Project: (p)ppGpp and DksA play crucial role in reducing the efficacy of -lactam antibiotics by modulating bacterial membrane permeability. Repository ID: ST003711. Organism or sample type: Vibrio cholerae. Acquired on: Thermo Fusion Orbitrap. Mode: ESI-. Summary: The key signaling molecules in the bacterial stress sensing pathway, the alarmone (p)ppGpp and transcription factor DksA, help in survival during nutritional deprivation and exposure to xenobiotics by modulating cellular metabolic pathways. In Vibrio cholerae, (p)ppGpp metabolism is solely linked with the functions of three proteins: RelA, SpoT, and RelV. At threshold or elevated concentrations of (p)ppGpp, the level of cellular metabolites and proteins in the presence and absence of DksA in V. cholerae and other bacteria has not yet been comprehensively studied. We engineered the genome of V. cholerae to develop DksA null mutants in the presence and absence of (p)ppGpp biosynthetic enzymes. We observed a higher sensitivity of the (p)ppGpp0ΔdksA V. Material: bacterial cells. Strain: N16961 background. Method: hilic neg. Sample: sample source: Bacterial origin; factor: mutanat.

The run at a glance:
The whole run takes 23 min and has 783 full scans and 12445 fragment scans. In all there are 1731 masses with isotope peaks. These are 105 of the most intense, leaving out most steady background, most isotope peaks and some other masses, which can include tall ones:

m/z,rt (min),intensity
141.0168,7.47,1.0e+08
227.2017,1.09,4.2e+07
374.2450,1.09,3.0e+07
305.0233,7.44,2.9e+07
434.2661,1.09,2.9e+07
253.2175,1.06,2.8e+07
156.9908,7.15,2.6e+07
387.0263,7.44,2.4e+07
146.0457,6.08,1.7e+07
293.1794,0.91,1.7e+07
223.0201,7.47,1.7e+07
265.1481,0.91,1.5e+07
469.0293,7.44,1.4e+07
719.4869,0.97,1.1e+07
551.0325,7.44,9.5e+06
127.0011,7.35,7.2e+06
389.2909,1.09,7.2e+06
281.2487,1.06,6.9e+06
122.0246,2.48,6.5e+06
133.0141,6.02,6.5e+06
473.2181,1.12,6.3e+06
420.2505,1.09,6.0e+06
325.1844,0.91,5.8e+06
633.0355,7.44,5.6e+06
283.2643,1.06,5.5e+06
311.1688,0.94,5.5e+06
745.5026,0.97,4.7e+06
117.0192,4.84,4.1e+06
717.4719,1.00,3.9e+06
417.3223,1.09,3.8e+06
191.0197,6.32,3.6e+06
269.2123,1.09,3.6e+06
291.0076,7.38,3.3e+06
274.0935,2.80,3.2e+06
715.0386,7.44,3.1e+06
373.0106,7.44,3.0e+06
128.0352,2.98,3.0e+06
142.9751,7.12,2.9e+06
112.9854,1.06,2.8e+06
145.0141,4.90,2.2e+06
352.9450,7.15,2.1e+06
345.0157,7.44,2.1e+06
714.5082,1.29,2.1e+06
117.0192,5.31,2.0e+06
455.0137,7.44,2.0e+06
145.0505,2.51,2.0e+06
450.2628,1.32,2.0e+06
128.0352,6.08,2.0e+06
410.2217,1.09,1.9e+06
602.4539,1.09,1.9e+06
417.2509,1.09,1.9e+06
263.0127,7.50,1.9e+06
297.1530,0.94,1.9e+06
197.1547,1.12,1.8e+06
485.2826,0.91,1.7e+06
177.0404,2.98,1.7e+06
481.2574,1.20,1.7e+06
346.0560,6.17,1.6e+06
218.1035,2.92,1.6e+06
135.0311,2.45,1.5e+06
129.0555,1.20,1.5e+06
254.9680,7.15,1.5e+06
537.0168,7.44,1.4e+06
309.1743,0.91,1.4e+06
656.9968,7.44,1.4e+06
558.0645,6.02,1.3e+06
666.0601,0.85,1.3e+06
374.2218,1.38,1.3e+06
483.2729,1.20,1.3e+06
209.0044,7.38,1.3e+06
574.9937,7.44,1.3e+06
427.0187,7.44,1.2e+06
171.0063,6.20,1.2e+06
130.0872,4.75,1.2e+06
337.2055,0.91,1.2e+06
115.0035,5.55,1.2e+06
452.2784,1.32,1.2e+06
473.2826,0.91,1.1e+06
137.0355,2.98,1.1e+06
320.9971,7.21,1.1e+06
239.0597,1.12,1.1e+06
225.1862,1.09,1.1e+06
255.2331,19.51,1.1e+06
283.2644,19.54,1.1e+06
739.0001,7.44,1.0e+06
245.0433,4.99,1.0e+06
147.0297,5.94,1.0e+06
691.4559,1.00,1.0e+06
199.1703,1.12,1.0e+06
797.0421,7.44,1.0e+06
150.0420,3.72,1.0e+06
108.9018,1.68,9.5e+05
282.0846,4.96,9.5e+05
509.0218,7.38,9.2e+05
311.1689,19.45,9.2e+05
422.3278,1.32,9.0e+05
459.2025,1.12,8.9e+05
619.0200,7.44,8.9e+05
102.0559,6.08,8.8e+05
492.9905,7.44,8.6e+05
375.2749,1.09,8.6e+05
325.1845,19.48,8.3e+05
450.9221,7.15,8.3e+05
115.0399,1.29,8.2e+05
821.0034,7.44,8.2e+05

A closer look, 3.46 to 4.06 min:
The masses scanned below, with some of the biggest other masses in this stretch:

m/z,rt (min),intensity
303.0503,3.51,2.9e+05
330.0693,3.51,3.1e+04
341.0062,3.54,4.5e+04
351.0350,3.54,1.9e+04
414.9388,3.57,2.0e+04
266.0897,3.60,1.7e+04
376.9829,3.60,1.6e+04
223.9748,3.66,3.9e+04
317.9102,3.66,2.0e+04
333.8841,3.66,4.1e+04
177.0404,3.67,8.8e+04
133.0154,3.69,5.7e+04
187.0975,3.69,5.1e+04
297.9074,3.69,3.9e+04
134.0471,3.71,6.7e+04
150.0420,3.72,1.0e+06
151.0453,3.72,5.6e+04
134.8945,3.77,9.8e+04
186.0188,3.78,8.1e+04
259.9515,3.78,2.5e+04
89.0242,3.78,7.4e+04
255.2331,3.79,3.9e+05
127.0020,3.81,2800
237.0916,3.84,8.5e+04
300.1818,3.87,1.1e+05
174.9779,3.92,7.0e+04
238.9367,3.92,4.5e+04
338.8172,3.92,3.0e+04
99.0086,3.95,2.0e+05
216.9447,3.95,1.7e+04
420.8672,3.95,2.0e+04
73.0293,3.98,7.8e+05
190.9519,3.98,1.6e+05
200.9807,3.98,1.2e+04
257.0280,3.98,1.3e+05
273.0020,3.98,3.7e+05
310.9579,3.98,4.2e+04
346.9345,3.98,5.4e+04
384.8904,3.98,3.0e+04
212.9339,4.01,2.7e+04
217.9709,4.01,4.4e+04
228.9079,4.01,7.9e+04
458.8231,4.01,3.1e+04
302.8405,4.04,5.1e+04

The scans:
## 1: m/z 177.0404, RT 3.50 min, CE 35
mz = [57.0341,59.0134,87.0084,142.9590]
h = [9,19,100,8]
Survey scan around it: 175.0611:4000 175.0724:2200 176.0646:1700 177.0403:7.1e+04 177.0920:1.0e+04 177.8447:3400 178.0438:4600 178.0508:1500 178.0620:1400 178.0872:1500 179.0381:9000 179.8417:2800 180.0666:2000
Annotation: Composition C6H9O6-; not identified further.
Assigned peaks: m/z 87.0084 C3H3O3- loss of C3H6O3; m/z 59.0134 C2H3O2-; m/z 57.0341 C3H5O-

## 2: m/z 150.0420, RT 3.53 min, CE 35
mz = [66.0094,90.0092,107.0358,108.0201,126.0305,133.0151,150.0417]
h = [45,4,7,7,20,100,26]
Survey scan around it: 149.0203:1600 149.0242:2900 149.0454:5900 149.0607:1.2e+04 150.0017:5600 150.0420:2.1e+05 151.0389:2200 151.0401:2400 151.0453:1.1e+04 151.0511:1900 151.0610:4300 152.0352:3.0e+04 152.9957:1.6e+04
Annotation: guanine, C5H5N5O, [M-H]-, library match (level 2). SMILES Nc1nc2nc[nH]c2c(=O)[nH]1. Belongs to Organoheterocyclic compounds > Imidazopyrimidines.
Assigned peaks: m/z 150.0417 precursor; m/z 108.0201 C4H2N3O- loss of CH2N2; m/z 107.0358 C4H3N4- loss of HNCO; m/z 90.0092 C4N3- loss of CH4N2O

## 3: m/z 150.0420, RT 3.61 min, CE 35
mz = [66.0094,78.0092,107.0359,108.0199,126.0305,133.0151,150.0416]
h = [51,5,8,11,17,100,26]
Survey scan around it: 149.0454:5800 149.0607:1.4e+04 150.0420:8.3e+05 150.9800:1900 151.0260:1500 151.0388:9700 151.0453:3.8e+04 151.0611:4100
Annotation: [M-H]-, C5H5N5O, Nc1nc2nc[nH]c2c(=O)[nH]1, guanine [level 2]. (Organoheterocyclic compounds > Imidazopyrimidines).
Assigned peaks: m/z 150.0416 precursor; m/z 108.0199 C4H2N3O- loss of CH2N2; m/z 107.0359 C4H3N4- loss of HNCO; m/z 78.0092 C3N3- loss of C2H4N2O

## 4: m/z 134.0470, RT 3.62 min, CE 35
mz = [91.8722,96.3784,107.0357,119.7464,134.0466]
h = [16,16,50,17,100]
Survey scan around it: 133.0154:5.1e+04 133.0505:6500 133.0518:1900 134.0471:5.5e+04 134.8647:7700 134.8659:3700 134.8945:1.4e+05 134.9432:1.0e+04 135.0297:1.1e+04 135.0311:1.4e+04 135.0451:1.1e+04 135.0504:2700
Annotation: Composition C5H4N5-; not identified further. A better scan would help confirm this.
Assigned peaks: m/z 134.0466 precursor; m/z 107.0357 C4H3N4- loss of HCN

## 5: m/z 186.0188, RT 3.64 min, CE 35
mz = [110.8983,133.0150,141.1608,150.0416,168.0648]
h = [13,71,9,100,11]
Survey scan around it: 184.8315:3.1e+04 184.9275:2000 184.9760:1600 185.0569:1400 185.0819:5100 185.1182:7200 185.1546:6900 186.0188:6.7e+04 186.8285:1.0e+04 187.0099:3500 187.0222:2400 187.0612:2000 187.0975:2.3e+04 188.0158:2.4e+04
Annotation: Comes out with scan 2, and the two masses fit one molecule, C5H5N5O, as [M-H]- there and [M+Cl]- here. The ion is then C5H5ClN5O-.
Assigned peaks: m/z 150.0416 C5H4N5O- loss of HCl
Chance of each structure for C5H5N5O [M+Cl]-: guanine, Nc1nc(O)c2[nH]cnc2n1 (0.35); other (0.65)

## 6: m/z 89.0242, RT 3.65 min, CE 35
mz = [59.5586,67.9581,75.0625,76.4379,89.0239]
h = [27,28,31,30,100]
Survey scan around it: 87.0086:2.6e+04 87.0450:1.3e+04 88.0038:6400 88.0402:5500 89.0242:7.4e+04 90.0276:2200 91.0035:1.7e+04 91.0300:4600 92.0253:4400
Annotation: Ion formula probably C3H5O3-. May be an in-source fragment. Some main peaks are unassigned, so the spectrum may be mixed.

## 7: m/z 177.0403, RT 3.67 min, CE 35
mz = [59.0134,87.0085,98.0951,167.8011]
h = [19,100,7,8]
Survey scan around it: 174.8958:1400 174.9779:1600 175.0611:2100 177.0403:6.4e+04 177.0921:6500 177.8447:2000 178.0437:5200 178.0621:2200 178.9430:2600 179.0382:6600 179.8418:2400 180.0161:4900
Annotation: C6H9O6-; most likely C6H10O6 as [M-H]-. No structure assigned.
Assigned peaks: m/z 87.0085 C3H3O3- loss of C3H6O3; m/z 59.0134 C2H3O2-
Chance of each structure for C6H10O6 [M-H]-: 2-keto-3-deoxy-d-gluconic acid, O=C(O)C(=O)CC(O)C(O)CO (0.32); Glucosone, O=CC(=O)C(O)C(O)C(O)CO (0.19); 1,2,4,5,6-pentahydroxyhex-1-en-3-one, O=C(C(O)=CO)C(O)C(O)CO (0.04); other (0.45)

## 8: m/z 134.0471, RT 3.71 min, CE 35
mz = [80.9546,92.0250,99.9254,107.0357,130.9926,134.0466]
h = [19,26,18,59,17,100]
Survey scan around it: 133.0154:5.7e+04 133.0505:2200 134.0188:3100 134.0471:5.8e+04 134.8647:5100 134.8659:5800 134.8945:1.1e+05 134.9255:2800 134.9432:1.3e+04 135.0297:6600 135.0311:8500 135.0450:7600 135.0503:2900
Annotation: C5H4N5-; most likely C5H5N5 as [M-H]-. No structure assigned.
Assigned peaks: m/z 134.0466 precursor; m/z 107.0357 C4H3N4- loss of HCN; m/z 92.0250 C4H2N3- loss of CH2N2
Chance of each structure for C5H5N5 [M-H]-: Adenine, Nc1nc[nH]c2ncnc1-2 (0.32); other (0.68)

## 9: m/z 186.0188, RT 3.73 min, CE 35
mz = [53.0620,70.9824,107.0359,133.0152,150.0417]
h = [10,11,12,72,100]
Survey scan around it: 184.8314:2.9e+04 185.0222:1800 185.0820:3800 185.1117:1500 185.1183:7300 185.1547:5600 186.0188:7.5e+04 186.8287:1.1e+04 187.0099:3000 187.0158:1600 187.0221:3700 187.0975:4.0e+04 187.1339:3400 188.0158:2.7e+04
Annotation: Elutes with scan 2, and together they fit one molecule, C5H5N5O, as [M-H]- there and [M+Cl]- here. The ion is then C5H5ClN5O-.
Assigned peaks: m/z 150.0417 C5H4N5O- loss of HCl; m/z 107.0359 C4H3N4- loss of CH2ClNO

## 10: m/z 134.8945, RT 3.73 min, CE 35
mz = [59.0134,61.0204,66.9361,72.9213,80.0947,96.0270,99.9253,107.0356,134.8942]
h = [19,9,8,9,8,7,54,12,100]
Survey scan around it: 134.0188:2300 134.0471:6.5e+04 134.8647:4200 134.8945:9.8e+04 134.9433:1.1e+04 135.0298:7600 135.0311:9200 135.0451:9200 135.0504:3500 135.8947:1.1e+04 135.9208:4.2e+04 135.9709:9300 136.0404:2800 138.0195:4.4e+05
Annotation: No confident formula. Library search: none.

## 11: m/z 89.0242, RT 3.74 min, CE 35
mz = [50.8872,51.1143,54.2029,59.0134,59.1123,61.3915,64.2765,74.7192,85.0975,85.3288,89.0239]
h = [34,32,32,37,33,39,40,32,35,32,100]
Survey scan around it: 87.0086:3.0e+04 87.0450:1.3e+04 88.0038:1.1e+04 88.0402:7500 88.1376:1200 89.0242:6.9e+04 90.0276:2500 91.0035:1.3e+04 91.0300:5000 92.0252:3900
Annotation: Ion formula probably C3H5O3-. May be an in-source fragment. Some main peaks are unassigned, so the spectrum may be mixed.

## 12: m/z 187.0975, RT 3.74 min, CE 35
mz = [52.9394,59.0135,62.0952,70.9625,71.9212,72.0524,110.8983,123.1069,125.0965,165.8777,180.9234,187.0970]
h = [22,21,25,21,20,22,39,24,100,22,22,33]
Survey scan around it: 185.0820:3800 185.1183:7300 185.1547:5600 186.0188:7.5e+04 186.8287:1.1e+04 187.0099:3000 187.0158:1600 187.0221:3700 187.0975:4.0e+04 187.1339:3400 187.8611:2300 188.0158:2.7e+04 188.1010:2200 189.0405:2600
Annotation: Composition C9H15O4-; not identified further. Some main peaks are unassigned, so the spectrum may be mixed.

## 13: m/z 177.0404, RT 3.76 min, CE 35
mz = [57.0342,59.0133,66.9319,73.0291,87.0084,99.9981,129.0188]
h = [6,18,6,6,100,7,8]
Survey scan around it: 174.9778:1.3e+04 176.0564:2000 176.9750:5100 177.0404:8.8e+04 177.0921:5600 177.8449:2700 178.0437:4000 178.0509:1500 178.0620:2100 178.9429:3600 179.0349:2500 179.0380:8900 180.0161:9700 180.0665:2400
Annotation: Putatively 2-keto-3-deoxy-d-gluconic acid (C6H10O6, [M-H]-): O=C(O)C(=O)CC(O)C(O)CO. (Organic acids and derivatives / Keto acids and derivatives).
Assigned peaks: m/z 129.0188 C5H5O4- loss of CH4O2; m/z 87.0084 C3H3O3- loss of C3H6O3; m/z 73.0291 C3H5O2-; m/z 59.0133 C2H3O2- acetate or sugar cross-ring ion; m/z 57.0342 C3H5O-

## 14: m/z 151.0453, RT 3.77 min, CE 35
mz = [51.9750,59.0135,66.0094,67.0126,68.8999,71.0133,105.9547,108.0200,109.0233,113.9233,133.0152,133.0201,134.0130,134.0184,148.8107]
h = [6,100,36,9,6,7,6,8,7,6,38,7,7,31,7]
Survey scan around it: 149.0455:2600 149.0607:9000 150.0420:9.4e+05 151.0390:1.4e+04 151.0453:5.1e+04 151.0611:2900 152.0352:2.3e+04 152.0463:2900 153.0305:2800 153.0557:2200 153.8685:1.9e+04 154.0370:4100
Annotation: Composition C5H4N5O-; not identified further. The selected precursor is its M+1 isotope peak.

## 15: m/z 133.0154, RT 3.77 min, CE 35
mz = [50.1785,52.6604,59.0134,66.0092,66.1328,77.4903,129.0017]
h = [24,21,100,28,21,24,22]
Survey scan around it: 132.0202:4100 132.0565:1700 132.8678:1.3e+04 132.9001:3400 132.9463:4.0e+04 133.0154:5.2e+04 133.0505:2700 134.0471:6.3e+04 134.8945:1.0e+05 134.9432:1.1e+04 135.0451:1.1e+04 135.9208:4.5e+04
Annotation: This mass peaks at the same time as that of scan 2, whose fragments include this mass, so it may be a piece broken off in the ion source. Going by this scan only: Composition C5HN4O-; not identified further. A better scan would help confirm this. The spectrum may be mixed.

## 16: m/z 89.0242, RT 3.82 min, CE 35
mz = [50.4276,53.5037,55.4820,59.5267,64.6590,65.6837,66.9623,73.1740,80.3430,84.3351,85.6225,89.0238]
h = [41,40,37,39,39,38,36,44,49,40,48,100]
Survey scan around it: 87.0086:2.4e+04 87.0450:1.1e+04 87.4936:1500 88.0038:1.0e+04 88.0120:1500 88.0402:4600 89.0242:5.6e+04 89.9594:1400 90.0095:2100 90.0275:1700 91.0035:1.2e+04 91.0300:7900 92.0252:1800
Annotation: Ion formula probably C3H5O3-. May be an in-source fragment. Some main peaks are unassigned, so the spectrum may be mixed.

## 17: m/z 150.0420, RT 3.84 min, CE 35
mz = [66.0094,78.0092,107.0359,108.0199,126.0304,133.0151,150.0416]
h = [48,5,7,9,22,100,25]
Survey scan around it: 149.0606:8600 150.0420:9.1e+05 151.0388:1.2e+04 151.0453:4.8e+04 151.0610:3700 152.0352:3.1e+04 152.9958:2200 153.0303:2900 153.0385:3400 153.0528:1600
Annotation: guanine, C5H5N5O, [M-H]-, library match (level 2). SMILES Nc1nc2nc[nH]c2c(=O)[nH]1. (Imidazopyrimidines).
Assigned peaks: m/z 150.0416 precursor; m/z 108.0199 C4H2N3O- loss of CH2N2; m/z 107.0359 C4H3N4- loss of HNCO; m/z 78.0092 C3N3- loss of C2H4N2O

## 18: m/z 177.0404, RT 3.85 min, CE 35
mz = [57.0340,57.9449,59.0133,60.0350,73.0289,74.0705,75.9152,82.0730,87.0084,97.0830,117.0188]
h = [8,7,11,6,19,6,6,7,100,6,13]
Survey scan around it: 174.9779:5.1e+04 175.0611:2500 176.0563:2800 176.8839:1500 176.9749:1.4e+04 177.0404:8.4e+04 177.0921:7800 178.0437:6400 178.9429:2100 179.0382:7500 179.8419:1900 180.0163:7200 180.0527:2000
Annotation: Composition C6H9O6-; not identified further.
Assigned peaks: m/z 117.0188 C4H5O4- loss of C2H4O2; m/z 87.0084 C3H3O3- loss of C3H6O3; m/z 73.0289 C3H5O2-; m/z 59.0133 C2H3O2-; m/z 57.0340 C3H5O-

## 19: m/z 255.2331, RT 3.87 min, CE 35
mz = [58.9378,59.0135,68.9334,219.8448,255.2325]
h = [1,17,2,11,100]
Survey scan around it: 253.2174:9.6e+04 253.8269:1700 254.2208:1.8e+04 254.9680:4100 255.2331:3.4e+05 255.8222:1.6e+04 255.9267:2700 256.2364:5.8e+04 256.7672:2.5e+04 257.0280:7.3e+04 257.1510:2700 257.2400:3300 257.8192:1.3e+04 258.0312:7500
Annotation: Composition C16H31O2-; not identified further.
Assigned peaks: m/z 255.2325 precursor; m/z 59.0135 C2H3O2-
Chance of each structure for C16H32O2 [M-H]-: Tetradecyl acetate, CCCCCCCCCCCCCCOC(C)=O (0.09); tetradecan-2-yl acetate, CCCCCCCCCCCCC(C)OC(C)=O (0.03); other (0.88)

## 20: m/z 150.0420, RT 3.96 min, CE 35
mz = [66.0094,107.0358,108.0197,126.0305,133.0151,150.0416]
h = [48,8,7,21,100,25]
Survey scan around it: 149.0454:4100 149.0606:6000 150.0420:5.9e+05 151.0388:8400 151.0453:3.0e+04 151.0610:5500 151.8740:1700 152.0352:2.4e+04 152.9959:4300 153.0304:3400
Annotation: [M-H]-, C5H5N5O, Nc1nc2nc[nH]c2c(=O)[nH]1, guanine [level 2]. Compound class: Organoheterocyclic compounds / Imidazopyrimidines.
Assigned peaks: m/z 150.0416 precursor; m/z 108.0197 C4H2N3O- loss of CH2N2; m/z 107.0358 C4H3N4- loss of HNCO

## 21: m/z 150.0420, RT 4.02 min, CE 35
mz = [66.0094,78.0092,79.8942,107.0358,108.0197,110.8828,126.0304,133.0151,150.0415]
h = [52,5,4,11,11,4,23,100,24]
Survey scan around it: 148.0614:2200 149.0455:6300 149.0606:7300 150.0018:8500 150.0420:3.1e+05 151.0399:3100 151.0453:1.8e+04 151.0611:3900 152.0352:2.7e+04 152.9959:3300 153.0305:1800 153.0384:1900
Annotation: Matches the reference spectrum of guanine. Formula C5H5N5O, ion [M-H]-, structure Nc1nc2nc[nH]c2c(=O)[nH]1. Isomers are not excluded. Class: Imidazopyrimidines.
Assigned peaks: m/z 150.0415 precursor; m/z 108.0197 C4H2N3O- loss of CH2N2; m/z 107.0358 C4H3N4- loss of HNCO; m/z 78.0092 C3N3- loss of C2H4N2O

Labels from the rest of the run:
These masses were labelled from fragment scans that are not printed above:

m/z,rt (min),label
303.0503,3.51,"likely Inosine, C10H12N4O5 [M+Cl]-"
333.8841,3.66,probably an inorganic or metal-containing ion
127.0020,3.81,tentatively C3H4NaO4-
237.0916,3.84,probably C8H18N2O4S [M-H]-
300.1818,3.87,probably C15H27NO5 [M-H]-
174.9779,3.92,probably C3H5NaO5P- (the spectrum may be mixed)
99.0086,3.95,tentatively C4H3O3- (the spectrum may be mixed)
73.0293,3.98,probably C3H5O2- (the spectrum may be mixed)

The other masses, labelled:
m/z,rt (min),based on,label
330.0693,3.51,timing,probably [M+NO3]- of the molecule that gives 303.0503 (likely Inosine)
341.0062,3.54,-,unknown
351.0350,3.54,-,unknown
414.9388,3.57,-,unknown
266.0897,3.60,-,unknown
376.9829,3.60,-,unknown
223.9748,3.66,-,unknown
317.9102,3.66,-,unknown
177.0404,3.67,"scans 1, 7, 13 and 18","putatively 2-keto-3-deoxy-d-gluconic acid, C6H10O6 [M-H]-"
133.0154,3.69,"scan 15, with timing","C5HN4O-, probably an in-source fragment of the molecule that gives 150.0420 (putatively guanine)"
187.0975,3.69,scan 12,probably C9H15O4- (the spectrum may be mixed)
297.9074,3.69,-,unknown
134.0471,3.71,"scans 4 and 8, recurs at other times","probably C5H5N5 [M-H]- (perhaps background, or a peak's tail)"
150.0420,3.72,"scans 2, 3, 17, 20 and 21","putatively guanine, C5H5N5O [M-H]-"
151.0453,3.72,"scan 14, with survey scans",probably an isotope peak of 150.0420
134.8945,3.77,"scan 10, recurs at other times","unknown (perhaps background, or a peak's tail)"
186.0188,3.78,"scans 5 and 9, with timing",probably [M+Cl]- of the molecule that gives 150.0420 (putatively guanine)
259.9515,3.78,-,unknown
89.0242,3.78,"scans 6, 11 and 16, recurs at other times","tentatively C3H5O3- (the spectrum may be mixed) (perhaps background, or a peak's tail)"
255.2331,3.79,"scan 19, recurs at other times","C16H31O2- (perhaps background, or a peak's tail)"
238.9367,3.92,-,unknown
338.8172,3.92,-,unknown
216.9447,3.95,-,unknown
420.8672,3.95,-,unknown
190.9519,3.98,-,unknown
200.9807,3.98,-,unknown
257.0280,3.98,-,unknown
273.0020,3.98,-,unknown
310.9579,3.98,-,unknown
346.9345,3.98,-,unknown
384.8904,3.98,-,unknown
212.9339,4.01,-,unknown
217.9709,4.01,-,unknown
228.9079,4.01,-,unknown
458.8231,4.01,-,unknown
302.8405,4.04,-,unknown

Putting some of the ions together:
- At 3.51 min, 2 masses probably come from one molecule, likely Inosine (C10H12N4O5): 303.0503 [M+Cl]- and 330.0693 [M+NO3]-.
- At 3.72 min, 3 masses probably come from one molecule, putatively guanine (C5H5N5O): 150.0420 [M-H]-, 186.0188 [M+Cl]- and 133.0154 fragment.